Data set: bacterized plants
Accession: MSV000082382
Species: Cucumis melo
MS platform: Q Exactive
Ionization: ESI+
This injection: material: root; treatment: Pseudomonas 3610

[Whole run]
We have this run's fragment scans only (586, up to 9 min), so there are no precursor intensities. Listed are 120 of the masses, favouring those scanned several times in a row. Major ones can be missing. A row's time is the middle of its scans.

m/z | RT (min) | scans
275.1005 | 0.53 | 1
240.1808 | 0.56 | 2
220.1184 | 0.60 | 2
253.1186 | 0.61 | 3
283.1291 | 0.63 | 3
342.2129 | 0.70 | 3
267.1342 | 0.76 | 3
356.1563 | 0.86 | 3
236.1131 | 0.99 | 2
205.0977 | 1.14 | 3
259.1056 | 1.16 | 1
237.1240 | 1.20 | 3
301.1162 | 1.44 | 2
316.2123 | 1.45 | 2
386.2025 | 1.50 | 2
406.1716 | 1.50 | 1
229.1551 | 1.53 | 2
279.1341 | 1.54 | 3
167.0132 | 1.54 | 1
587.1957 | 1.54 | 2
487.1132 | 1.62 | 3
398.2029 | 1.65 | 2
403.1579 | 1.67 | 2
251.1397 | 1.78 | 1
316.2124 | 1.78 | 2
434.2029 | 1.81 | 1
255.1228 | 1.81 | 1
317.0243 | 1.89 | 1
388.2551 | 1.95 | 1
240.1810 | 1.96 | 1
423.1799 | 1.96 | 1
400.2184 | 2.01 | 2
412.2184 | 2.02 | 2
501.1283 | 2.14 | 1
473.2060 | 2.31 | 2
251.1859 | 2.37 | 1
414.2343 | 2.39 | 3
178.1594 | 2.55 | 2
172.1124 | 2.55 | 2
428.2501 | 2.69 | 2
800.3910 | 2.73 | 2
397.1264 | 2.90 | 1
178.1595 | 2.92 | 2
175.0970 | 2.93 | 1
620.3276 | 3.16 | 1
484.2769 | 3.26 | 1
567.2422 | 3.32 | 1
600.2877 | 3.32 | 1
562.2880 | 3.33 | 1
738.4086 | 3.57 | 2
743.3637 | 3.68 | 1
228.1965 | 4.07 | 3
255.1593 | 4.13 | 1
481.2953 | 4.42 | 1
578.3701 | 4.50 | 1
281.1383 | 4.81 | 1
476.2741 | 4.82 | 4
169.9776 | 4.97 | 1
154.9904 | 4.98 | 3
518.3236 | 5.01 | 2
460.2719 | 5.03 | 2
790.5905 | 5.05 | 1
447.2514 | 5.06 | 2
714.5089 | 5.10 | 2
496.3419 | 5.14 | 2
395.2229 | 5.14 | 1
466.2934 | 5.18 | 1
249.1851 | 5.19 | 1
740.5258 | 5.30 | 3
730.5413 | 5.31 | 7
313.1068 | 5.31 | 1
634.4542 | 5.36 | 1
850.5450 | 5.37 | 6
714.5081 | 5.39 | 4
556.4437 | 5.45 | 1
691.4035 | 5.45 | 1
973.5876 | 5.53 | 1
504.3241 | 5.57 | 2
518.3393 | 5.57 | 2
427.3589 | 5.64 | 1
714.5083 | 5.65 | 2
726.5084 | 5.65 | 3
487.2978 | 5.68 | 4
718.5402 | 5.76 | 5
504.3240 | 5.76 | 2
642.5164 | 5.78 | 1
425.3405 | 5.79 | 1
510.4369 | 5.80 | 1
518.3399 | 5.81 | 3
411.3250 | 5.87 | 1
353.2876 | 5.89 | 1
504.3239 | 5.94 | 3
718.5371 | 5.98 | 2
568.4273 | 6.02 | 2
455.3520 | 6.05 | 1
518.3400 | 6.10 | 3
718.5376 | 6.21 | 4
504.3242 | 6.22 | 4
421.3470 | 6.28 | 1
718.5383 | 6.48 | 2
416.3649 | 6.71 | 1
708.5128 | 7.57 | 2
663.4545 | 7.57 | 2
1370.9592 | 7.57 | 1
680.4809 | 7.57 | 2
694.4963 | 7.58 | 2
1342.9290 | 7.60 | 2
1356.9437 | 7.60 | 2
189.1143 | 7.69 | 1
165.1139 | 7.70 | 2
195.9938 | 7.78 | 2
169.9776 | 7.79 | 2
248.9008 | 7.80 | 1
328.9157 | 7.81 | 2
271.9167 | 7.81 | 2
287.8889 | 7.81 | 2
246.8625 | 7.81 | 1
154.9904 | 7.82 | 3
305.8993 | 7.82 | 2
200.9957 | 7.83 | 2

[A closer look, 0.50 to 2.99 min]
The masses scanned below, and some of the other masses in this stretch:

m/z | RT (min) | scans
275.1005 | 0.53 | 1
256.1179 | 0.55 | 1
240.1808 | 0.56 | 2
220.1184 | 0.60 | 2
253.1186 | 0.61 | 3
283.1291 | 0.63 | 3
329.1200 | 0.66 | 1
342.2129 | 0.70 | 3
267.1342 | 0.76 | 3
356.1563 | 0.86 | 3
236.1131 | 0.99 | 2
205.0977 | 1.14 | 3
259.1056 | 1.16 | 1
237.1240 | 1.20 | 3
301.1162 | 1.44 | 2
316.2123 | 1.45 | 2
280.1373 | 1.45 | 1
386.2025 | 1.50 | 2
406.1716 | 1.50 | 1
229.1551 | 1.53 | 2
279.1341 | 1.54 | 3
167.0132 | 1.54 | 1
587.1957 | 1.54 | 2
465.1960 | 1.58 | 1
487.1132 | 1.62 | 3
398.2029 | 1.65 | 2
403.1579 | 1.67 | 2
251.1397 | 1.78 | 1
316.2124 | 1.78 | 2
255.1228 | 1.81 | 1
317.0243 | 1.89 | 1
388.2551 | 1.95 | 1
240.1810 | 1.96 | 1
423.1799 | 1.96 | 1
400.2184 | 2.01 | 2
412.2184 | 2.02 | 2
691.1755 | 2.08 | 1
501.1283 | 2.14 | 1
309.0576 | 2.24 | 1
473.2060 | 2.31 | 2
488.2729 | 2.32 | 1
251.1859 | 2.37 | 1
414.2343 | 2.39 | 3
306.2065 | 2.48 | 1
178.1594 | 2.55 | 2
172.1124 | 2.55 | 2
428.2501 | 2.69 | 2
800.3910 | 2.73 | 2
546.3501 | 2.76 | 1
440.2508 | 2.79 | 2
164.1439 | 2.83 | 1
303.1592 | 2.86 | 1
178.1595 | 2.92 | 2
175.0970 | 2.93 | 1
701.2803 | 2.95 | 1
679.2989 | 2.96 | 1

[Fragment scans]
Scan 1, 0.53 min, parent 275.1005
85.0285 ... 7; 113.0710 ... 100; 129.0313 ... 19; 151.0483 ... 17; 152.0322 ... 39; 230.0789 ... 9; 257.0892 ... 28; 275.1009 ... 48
Ion formula probably C12H16N2NaO4+.
Assigned peaks: 275.1009 C12H16N2NaO4+ precursor; 257.0892 C12H14N2NaO3+ (loss of H2O); 230.0789 C11H13NNaO3+ (loss of CH3NO); 152.0322 C5H7NNaO3+; 151.0483 C5H8N2NaO2+; 129.0313 C7H6NaO+; 113.0710 C5H9N2O+; 85.0285 C4H5O2+
Chance of each structure for C12H16N2O4 [M+Na]+: 0.21 NC(CCC(=O)NCc1ccccc1O)C(=O)O; 0.10 NC(CCC(=O)NCc1ccc(O)cc1)C(=O)O; 0.69 something else

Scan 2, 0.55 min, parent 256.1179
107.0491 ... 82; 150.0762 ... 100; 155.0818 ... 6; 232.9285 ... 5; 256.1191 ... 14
Ion formula probably C12H18NO5+. A better scan would help confirm this.
Assigned peaks: 256.1191 C12H18NO5+ precursor; 150.0762 C5H12NO4+; 107.0491 C7H7O+

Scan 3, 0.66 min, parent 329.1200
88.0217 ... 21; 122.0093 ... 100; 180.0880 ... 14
Candidate ion formulas, none certain: C11H25N2O5S2+, score 0.26.

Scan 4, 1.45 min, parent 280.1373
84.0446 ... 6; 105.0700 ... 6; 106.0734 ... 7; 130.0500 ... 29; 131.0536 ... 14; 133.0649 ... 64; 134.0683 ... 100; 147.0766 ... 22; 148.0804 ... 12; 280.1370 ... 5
C14H19N2O4+; most likely C14H18N2O4 as [M+H]+. No structure assigned. What was isolated is the M+1 isotope of that ion.

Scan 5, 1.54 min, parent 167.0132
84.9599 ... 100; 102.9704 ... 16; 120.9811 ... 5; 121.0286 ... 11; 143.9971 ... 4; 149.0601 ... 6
Reads as inorganic or metal-containing ion.

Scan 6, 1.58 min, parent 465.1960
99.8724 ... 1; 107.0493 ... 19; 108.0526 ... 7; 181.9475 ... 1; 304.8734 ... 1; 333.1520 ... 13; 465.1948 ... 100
C18H34NaO12+; most likely C18H34O12 as [M+Na]+. No structure assigned. Another ion of the same compound would help confirm this.
Assigned peaks: 465.1948 C18H34NaO12+ precursor; 333.1520 C13H26NaO8+; 107.0493 C7H7O+

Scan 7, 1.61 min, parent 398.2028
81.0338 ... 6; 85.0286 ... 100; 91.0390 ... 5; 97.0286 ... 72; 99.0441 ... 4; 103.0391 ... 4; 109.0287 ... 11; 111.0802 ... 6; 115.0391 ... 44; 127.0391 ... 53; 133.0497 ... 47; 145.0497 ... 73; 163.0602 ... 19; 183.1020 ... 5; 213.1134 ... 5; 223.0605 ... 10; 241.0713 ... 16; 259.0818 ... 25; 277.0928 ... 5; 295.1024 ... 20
Tentatively C=C(C)CCOC1OC(COC2OCC(O)C(O)C2O)C(O)C(O)C1O or a related isomer (C16H28O10, [M+NH4]+). Class: Fatty Acyls.
Assigned peaks: 295.1024 C11H19O9+; 183.1020 C10H15O3+; 163.0602 C6H11O5+; 145.0497 C6H9O4+; 133.0497 C5H9O4+; 127.0391 C6H7O3+; 115.0391 C5H7O3+; 111.0802 C7H11O+; 109.0287 C6H5O2+; 103.0391 C4H7O3+; 99.0441 C5H7O2+; 97.0286 C5H5O2+; 91.0390 C3H7O3+; 85.0286 C4H5O2+; 81.0338 C5H5O+
Chance of each structure for C16H28O10 [M+NH4]+: 0.08 C=C(C)CCOC1OC(COC2OCC(O)C(O)C2O)C(O)C(O)C1O; 0.05 C=C(C)CCOC1OC(COC2OC(CO)C(O)C2O)C(O)C(O)C1O; 0.05 CCC=CCOC1OC(COC2OCC(O)C(O)C2O)C(O)C(O)C1O; 0.82 something else

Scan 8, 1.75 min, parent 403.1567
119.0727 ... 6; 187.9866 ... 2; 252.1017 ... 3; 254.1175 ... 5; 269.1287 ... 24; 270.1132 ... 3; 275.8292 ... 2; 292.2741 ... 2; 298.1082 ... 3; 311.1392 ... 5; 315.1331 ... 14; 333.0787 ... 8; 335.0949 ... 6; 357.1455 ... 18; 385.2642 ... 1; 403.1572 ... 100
Comes out with scan 7, and together they fit one molecule, C16H28O10, as [M+NH4]+ there and [M+Na]+ here. That would make the ion C16H28NaO10+.

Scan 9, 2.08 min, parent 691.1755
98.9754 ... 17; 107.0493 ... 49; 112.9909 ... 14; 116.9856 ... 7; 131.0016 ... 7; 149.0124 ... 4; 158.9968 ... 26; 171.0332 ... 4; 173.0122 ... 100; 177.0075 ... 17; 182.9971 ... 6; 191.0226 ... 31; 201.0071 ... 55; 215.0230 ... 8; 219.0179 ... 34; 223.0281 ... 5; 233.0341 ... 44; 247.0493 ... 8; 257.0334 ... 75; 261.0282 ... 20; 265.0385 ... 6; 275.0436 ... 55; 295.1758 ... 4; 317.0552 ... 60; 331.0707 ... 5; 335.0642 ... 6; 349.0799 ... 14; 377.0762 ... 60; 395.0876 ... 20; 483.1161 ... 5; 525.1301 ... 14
Candidate ion formulas, none certain: C25H41O18P2+, score 0.12. Fragments with one fitting formula: 107.0493 C7H7O+.

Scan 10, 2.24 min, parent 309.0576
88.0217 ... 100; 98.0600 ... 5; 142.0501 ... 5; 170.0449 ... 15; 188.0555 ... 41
Candidate ion formulas, none certain: C10H17N2O5S2+, score 0.56. The first would be C10H16N2O5S2 as [M+H]+. Under C10H17N2O5S2+: fragments: 170.0449 C7H8NO4+, 142.0501 C6H8NO3+, 98.0600 C5H8NO+, 88.0217 C3H6NS+.

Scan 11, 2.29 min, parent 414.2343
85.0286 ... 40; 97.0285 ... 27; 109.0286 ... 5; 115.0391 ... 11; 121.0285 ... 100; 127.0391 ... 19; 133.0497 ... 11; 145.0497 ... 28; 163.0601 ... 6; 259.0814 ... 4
Tentatively hexyl 6-O-pentopyranosylhexopyranoside, CCCCCCOC1OC(COC2OCC(O)C(O)C2O)C(O)C(O)C1O or a related isomer (C17H32O10, [M+NH4]+). Class: Fatty Acyls.
Assigned peaks: 163.0601 C6H11O5+; 145.0497 C6H9O4+; 133.0497 C5H9O4+; 127.0391 C6H7O3+; 121.0285 C7H5O2+; 115.0391 C5H7O3+; 109.0286 C6H5O2+; 97.0285 C5H5O2+; 85.0286 C4H5O2+
Chance of each structure for C17H32O10 [M+NH4]+: 0.42 hexyl 6-O-pentopyranosylhexopyranoside, CCCCCCOC1OC(COC2OCC(O)C(O)C2O)C(O)C(O)C1O; 0.09 1-Hexanol arabinosylglucoside, CCCCCCOC1OC(COC2OC(CO)C(O)C2O)C(O)C(O)C1O; 0.49 something else

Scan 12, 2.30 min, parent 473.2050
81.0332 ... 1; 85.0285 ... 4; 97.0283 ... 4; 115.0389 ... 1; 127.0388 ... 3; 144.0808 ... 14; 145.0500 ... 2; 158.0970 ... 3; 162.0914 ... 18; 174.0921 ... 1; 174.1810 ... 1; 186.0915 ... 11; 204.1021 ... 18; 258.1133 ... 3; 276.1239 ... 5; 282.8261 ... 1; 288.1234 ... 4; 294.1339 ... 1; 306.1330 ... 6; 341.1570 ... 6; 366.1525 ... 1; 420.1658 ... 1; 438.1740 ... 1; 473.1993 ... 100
Fragments with one fitting formula: 158.0970 C11H12N+, 144.0808 C10H10N+, 115.0389 C5H7O3+, 85.0285 C4H5O2+.

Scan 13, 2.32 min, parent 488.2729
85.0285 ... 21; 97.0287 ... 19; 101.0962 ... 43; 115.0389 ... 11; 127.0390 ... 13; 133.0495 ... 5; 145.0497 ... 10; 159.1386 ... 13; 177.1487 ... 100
Ion formula probably C20H42NO12+.
Assigned peaks: 177.1487 C9H21O3+; 159.1386 C9H19O2+; 145.0497 C6H9O4+; 133.0495 C5H9O4+; 127.0390 C6H7O3+; 115.0389 C5H7O3+; 101.0962 C6H13O+; 97.0287 C5H5O2+; 85.0285 C4H5O2+

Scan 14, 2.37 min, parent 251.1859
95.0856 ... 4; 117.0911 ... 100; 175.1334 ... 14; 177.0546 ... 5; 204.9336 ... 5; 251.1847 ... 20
Composition C12H27O5+; not identified further. Class: Organooxygen compounds. Possibly formed in the source.
Assigned peaks: 251.1847 C12H27O5+ precursor; 175.1334 C9H19O3+ (loss of C3H8O2); 117.0911 C6H13O2+; 95.0856 C7H11+

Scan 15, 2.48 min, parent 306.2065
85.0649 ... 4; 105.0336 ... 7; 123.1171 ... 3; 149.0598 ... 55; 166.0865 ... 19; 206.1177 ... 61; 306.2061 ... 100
C18H28NO3+; most likely C18H27NO3 as [M+H]+. No structure assigned.
Assigned peaks: 306.2061 C18H28NO3+ precursor; 206.1177 C12H16NO2+; 166.0865 C9H12NO2+; 149.0598 C9H9O2+; 123.1171 C9H15+; 105.0336 C7H5O+; 85.0649 C5H9O+
Chance of each structure for C18H27NO3 [M+H]+: 0.20 CC1(C)CC(O)CC(C)(C)N1CCOC(=O)c1ccccc1 (in silico); 0.80 something else

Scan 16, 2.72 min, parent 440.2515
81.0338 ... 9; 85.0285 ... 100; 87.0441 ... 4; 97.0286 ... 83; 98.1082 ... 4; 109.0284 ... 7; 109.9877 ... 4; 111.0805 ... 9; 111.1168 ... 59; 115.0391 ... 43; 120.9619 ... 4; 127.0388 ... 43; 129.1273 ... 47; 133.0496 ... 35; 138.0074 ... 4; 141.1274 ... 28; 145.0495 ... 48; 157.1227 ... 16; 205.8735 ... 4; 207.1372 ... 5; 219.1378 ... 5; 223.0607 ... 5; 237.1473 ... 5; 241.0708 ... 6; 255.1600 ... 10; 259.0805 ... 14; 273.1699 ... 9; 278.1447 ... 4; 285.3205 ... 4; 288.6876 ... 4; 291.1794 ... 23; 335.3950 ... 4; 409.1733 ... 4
C19H38NO10+; most likely C19H34O10 as [M+NH4]+. No structure assigned. Class: Fatty Acyls.
Assigned peaks: 291.1794 C14H27O6+; 273.1699 C14H25O5+; 241.0708 C11H13O6+; 223.0607 C11H11O5+; 219.1378 C14H19O2+; 207.1372 C13H19O2+; 157.1227 C9H17O2+; 145.0495 C6H9O4+; 141.1274 C9H17O+; 133.0496 C5H9O4+; 129.1273 C8H17O+; 127.0388 C6H7O3+; 115.0391 C5H7O3+; 111.1168 C8H15+; 111.0805 C7H11O+; 109.0284 C6H5O2+; 97.0286 C5H5O2+; 87.0441 C4H7O2+; 85.0285 C4H5O2+; 81.0338 C5H5O+

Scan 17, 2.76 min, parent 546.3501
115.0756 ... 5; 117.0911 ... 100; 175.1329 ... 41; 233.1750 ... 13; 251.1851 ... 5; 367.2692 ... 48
C24H52NO12+; most likely C24H48O12 as [M+NH4]+. No structure assigned.
Assigned peaks: 367.2692 C18H39O7+; 251.1851 C12H27O5+; 233.1750 C12H25O4+; 175.1329 C9H19O3+; 117.0911 C6H13O2+; 115.0756 C6H11O2+
Chance of each structure for C24H48O12 [M+NH4]+: 0.08 CC(CO)OCC(C)OCC(C)OCC(C)OCC(C)OCC(C)OC1OC(CO)C(O)C(O)C1O (in silico); 0.08 CC(O)COC(C)COC(C)COC(C)COC(C)COC(C)COC1OC(CO)C(O)C(O)C1O (in silico); 0.84 something else

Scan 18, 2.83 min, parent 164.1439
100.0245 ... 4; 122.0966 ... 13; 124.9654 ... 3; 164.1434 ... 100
C11H18N+; most likely C11H17N as [M+H]+. No structure assigned.
Assigned peaks: 164.1434 C11H18N+ precursor; 122.0966 C8H12N+ (loss of C3H6)

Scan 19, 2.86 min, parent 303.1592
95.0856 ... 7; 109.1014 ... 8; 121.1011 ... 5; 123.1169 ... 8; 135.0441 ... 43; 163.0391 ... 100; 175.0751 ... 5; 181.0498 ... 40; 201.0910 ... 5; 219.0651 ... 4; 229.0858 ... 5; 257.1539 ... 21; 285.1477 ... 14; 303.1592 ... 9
Composition C18H23O4+; not identified further.
Assigned peaks: 303.1592 C18H23O4+ precursor; 285.1477 C18H21O3+ (loss of H2O); 257.1539 C17H21O2+ (loss of CH2O2); 229.0858 C14H13O3+ (loss of C4H10O); 219.0651 C12H11O4+ (loss of C6H12); 201.0910 C13H13O2+; 181.0498 C9H9O4+; 175.0751 C11H11O2+; 163.0391 C9H7O3+; 135.0441 C8H7O2+; 123.1169 C9H15+; 121.1011 C9H13+; 109.1014 C8H13+; 95.0856 C7H11+

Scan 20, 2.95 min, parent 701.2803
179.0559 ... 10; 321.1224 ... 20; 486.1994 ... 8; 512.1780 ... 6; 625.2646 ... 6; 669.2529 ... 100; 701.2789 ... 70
C35H42N4NaO10+; most likely C35H42N4O10 as [M+Na]+. No structure assigned. Class: Tetrapyrroles and derivatives.
Assigned peaks: 701.2789 C35H42N4NaO10+ precursor; 669.2529 C34H38N4NaO9+ (loss of CH4O); 512.1780 C27H27N3NaO6+; 486.1994 C26H29N3NaO5+
Chance of each structure for C35H42N4O10 [M+Na]+: 0.49 Hv-NCC-1, COC(=O)C1C(=O)c2c([nH]c(Cc3[nH]c(C=O)c(C)c3CCO)c2C)C1c1[nH]c(CC2NC(=O)C(C(O)CO)=C2C)c(C)c1CCC(=O)O; 0.51 something else

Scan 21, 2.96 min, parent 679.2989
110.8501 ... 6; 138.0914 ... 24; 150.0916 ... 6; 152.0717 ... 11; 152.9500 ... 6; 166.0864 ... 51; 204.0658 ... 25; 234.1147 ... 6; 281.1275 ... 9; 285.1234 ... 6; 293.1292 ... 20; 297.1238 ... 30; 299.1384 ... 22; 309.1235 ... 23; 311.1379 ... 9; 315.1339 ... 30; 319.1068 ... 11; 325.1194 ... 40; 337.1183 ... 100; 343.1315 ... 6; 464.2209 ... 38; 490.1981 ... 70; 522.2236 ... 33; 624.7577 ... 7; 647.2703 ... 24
Appears at about the same time as scan 20, and the two masses fit one molecule, C35H42N4O10, as [M+Na]+ there and [M+H]+ here. [M+H]+ of C35H42N4O10; best candidate, uncertain: Hv-NCC-1, COC(=O)C1C(=O)c2c([nH]c(Cc3[nH]c(C=O)c(C)c3CCO)c2C)C1c1[nH]c(CC2NC(=O)C(C(O)CO)=C2C)c(C)c1CCC(=O)O. Class: Tetrapyrroles and derivatives.
Assigned peaks: 647.2703 C34H39N4O9+ (loss of CH4O); 522.2236 C28H32N3O7+; 490.1981 C27H28N3O6+; 337.1183 C19H17N2O4+; 325.1194 C18H17N2O4+; 319.1068 C19H15N2O3+; 315.1339 C17H19N2O4+; 311.1379 C18H19N2O3+; 309.1235 C18H17N2O3+; 299.1384 C17H19N2O3+; 297.1238 C17H17N2O3+; 293.1292 C18H17N2O2+; 285.1234 C16H17N2O3+; 281.1275 C17H17N2O2+; 204.0658 C11H10NO3+; 166.0864 C9H12NO2+; 152.0717 C8H10NO2+; 150.0916 C9H12NO+; 138.0914 C8H12NO+
Chance of each structure for C35H42N4O10 [M+H]+: 0.53 Hv-NCC-1, COC(=O)C1C(=O)c2c([nH]c(Cc3[nH]c(C=O)c(C)c3CCO)c2C)C1c1[nH]c(CC2NC(=O)C(C(O)CO)=C2C)c(C)c1CCC(=O)O; 0.47 something else

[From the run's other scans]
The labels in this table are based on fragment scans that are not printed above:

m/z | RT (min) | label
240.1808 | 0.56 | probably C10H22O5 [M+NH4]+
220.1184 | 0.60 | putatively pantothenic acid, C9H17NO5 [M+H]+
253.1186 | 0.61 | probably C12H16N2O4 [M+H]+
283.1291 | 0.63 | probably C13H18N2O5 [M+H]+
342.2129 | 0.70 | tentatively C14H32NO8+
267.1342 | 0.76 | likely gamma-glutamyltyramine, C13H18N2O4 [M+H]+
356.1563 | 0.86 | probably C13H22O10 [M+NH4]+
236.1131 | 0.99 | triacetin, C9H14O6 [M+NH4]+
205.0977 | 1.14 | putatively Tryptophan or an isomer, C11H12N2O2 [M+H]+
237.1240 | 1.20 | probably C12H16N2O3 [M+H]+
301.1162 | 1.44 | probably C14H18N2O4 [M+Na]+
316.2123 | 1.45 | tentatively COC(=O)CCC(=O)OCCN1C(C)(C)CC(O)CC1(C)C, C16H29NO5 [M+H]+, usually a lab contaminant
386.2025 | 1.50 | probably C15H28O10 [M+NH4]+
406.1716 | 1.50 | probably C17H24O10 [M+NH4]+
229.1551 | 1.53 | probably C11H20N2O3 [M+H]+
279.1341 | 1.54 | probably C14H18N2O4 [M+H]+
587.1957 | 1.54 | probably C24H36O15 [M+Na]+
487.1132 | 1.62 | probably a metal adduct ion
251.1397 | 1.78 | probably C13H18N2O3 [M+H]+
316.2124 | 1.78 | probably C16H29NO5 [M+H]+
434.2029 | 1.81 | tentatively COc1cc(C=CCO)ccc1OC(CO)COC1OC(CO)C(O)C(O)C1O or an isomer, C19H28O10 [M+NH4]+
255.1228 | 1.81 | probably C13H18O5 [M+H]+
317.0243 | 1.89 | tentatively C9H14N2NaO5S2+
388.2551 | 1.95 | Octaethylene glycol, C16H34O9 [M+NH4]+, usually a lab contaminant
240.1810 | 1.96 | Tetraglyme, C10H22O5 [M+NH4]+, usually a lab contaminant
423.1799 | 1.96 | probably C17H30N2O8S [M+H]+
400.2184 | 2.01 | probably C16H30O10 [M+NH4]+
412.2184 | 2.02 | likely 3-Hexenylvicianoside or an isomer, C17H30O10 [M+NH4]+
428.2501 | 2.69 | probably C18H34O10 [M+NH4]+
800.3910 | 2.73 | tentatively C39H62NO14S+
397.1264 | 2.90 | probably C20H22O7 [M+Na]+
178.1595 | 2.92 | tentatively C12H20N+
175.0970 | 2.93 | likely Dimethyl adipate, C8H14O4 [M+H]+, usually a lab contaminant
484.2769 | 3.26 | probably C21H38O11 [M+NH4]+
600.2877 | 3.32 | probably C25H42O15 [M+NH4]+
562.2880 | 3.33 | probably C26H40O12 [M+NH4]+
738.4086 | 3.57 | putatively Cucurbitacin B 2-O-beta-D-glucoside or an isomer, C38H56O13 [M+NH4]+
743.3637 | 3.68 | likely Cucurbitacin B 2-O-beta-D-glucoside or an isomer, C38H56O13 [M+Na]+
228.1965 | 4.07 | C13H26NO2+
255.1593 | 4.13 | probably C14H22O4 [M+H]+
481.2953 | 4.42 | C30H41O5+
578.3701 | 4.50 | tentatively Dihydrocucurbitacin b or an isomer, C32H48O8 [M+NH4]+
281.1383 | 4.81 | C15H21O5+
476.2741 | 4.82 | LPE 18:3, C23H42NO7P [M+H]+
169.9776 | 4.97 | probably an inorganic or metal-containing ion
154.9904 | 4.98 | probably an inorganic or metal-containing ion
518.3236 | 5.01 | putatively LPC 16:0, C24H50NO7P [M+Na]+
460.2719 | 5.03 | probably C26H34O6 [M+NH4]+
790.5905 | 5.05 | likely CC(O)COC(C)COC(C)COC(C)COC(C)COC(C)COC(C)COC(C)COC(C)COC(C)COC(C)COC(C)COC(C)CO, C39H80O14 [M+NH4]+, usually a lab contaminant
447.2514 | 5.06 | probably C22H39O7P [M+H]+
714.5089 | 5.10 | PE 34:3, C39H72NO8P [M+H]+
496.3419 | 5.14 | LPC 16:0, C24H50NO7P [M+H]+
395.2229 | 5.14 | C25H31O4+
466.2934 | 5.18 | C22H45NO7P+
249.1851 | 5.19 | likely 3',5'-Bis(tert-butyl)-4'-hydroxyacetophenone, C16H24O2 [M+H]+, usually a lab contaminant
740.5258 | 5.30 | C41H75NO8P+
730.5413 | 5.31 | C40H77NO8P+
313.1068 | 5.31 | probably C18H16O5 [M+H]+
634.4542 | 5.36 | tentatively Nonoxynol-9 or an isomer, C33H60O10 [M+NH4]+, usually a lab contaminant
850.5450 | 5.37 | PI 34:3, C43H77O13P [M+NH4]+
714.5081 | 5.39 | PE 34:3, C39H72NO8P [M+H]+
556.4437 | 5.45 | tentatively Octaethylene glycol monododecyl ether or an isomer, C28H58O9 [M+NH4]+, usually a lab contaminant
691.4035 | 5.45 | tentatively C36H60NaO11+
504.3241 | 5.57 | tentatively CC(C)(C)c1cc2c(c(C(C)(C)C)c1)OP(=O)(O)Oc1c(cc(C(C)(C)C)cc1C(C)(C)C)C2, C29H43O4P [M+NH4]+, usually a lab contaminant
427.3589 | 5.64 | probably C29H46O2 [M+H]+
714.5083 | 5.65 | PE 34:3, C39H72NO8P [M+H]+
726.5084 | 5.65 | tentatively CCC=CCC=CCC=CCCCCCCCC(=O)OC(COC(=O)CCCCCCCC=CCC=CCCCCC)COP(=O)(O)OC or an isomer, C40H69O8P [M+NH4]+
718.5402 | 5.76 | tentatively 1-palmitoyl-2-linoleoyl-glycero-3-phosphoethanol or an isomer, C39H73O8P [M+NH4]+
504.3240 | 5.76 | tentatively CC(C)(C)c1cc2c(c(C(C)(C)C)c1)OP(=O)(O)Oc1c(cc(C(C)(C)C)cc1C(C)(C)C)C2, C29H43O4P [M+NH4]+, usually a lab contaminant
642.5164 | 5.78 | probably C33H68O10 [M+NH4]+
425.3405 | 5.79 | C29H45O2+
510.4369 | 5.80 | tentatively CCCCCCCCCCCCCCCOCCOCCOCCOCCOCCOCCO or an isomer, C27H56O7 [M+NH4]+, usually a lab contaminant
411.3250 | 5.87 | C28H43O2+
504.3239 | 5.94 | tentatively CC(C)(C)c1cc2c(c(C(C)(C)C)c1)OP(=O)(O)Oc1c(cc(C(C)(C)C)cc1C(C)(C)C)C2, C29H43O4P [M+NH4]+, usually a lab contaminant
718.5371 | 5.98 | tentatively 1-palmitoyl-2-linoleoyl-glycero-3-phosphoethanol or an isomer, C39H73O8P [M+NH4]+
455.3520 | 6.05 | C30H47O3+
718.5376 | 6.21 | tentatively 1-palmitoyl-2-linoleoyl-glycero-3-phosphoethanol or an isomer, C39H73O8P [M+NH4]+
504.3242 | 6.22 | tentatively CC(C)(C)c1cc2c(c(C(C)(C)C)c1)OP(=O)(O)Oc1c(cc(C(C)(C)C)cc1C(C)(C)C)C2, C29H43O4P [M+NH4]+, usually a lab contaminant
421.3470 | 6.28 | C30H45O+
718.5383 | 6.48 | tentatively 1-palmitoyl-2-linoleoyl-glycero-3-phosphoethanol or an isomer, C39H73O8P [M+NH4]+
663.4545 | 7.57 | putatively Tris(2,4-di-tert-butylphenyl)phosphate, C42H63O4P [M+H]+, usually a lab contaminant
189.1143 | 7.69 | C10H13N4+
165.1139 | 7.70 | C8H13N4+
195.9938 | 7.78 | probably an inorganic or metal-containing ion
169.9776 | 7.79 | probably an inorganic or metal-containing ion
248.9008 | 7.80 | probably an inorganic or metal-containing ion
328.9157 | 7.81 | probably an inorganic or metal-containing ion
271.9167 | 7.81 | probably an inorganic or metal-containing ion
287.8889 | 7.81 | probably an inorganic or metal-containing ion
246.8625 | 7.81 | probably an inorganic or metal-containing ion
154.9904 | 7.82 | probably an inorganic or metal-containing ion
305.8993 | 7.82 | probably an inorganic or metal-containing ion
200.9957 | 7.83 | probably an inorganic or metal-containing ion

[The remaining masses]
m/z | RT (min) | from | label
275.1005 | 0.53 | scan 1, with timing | probably [M+Na]+ of the molecule that gives 253.1186 (C12H16N2O4)
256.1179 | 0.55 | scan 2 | tentatively C12H18NO5+
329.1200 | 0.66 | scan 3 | not assigned
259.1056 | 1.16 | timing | probably [M+Na]+ of the molecule that gives 237.1240 (C12H16N2O3)
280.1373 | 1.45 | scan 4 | perhaps an isotope peak of C14H19N2O4+
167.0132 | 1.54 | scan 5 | probably an inorganic or metal-containing ion
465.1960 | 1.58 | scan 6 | probably C18H34O12 [M+Na]+
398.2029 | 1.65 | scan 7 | tentatively C=C(C)CCOC1OC(COC2OCC(O)C(O)C2O)C(O)C(O)C1O or an isomer, C16H28O10 [M+NH4]+
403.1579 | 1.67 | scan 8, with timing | probably [M+Na]+ of the molecule that gives 398.2029 (tentatively C=C(C)CCOC1OC(COC2OCC(O)C(O)C2O)C(O)C(O)C1O or an isomer)
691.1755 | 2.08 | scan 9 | not assigned
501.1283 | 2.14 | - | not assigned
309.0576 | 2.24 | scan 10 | not assigned
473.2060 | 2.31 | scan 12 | not assigned
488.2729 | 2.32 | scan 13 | tentatively C20H42NO12+
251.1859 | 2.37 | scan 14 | C12H27O5+
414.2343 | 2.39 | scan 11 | tentatively hexyl 6-O-pentopyranosylhexopyranoside or an isomer, C17H32O10 [M+NH4]+
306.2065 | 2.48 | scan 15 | probably C18H27NO3 [M+H]+
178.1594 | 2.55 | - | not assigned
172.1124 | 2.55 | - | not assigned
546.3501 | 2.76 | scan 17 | probably C24H48O12 [M+NH4]+
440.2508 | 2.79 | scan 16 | probably C19H34O10 [M+NH4]+
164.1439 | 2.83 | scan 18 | probably C11H17N [M+H]+
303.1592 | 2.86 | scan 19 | C18H23O4+
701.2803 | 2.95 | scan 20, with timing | probably [M+Na]+ of the molecule that gives 679.2989 (tentatively Hv-NCC-1)
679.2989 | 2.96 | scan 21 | tentatively Hv-NCC-1, C35H42N4O10 [M+H]+
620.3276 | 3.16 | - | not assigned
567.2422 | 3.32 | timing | probably [M+Na]+ of the molecule that gives 562.2880 (C26H40O12)
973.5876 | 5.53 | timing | probably [2M+H]+ of the molecule that gives 504.3241 (C29H43O4P), usually a lab contaminant
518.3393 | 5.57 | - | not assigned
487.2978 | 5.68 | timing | probably [M+H]+ of the molecule that gives 504.3240 (C29H43O4P), usually a lab contaminant
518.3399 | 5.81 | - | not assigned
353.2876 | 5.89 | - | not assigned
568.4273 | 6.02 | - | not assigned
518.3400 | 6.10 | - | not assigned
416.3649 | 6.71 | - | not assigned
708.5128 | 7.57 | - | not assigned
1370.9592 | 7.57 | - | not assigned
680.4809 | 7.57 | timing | probably [M+NH4]+ of the molecule that gives 663.4545 (putatively Tris(2,4-di-tert-butylphenyl)phosphate), usually a lab contaminant
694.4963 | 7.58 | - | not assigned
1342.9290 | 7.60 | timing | probably [2M+NH4]+ of the molecule that gives 663.4545 (putatively Tris(2,4-di-tert-butylphenyl)phosphate), usually a lab contaminant
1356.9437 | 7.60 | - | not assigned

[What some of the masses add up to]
- At 0.61 min, 2 masses probably come from one molecule, C12H16N2O4: 253.1186 [M+H]+ and 275.1005 [M+Na]+.
- At 1.20 min, 2 masses probably come from one molecule, C12H16N2O3: 237.1240 [M+H]+ and 259.1056 [M+Na]+.
- At 1.65 min, 2 masses probably come from one molecule, tentatively C=C(C)CCOC1OC(COC2OCC(O)C(O)C2O)C(O)C(O)C1O or an isomer (C16H28O10): 398.2029 [M+NH4]+ and 403.1579 [M+Na]+.
- At 2.96 min, 2 masses probably come from one molecule, tentatively Hv-NCC-1 (C35H42N4O10): 679.2989 [M+H]+ and 701.2803 [M+Na]+.
- At 3.33 min, 2 masses probably come from one molecule, C26H40O12: 562.2880 [M+NH4]+ and 567.2422 [M+Na]+.
- At 5.57 min, 2 masses probably come from one molecule, tentatively CC(C)(C)c1cc2c(c(C(C)(C)C)c1)OP(=O)(O)Oc1c(cc(C(C)(C)C)cc1C(C)(C)C)C2 (C29H43O4P), usually a lab contaminant: 504.3241 [M+NH4]+ and 973.5876 [2M+H]+.
- At 5.76 min, 2 masses probably come from one molecule, tentatively CC(C)(C)c1cc2c(c(C(C)(C)C)c1)OP(=O)(O)Oc1c(cc(C(C)(C)C)cc1C(C)(C)C)C2 (C29H43O4P), usually a lab contaminant: 504.3240 [M+NH4]+ and 487.2978 [M+H]+.
- At 7.57 min, 3 masses probably come from one molecule, putatively Tris(2,4-di-tert-butylphenyl)phosphate (C42H63O4P), usually a lab contaminant: 663.4545 [M+H]+, 680.4809 [M+NH4]+ and 1342.9290 [2M+NH4]+.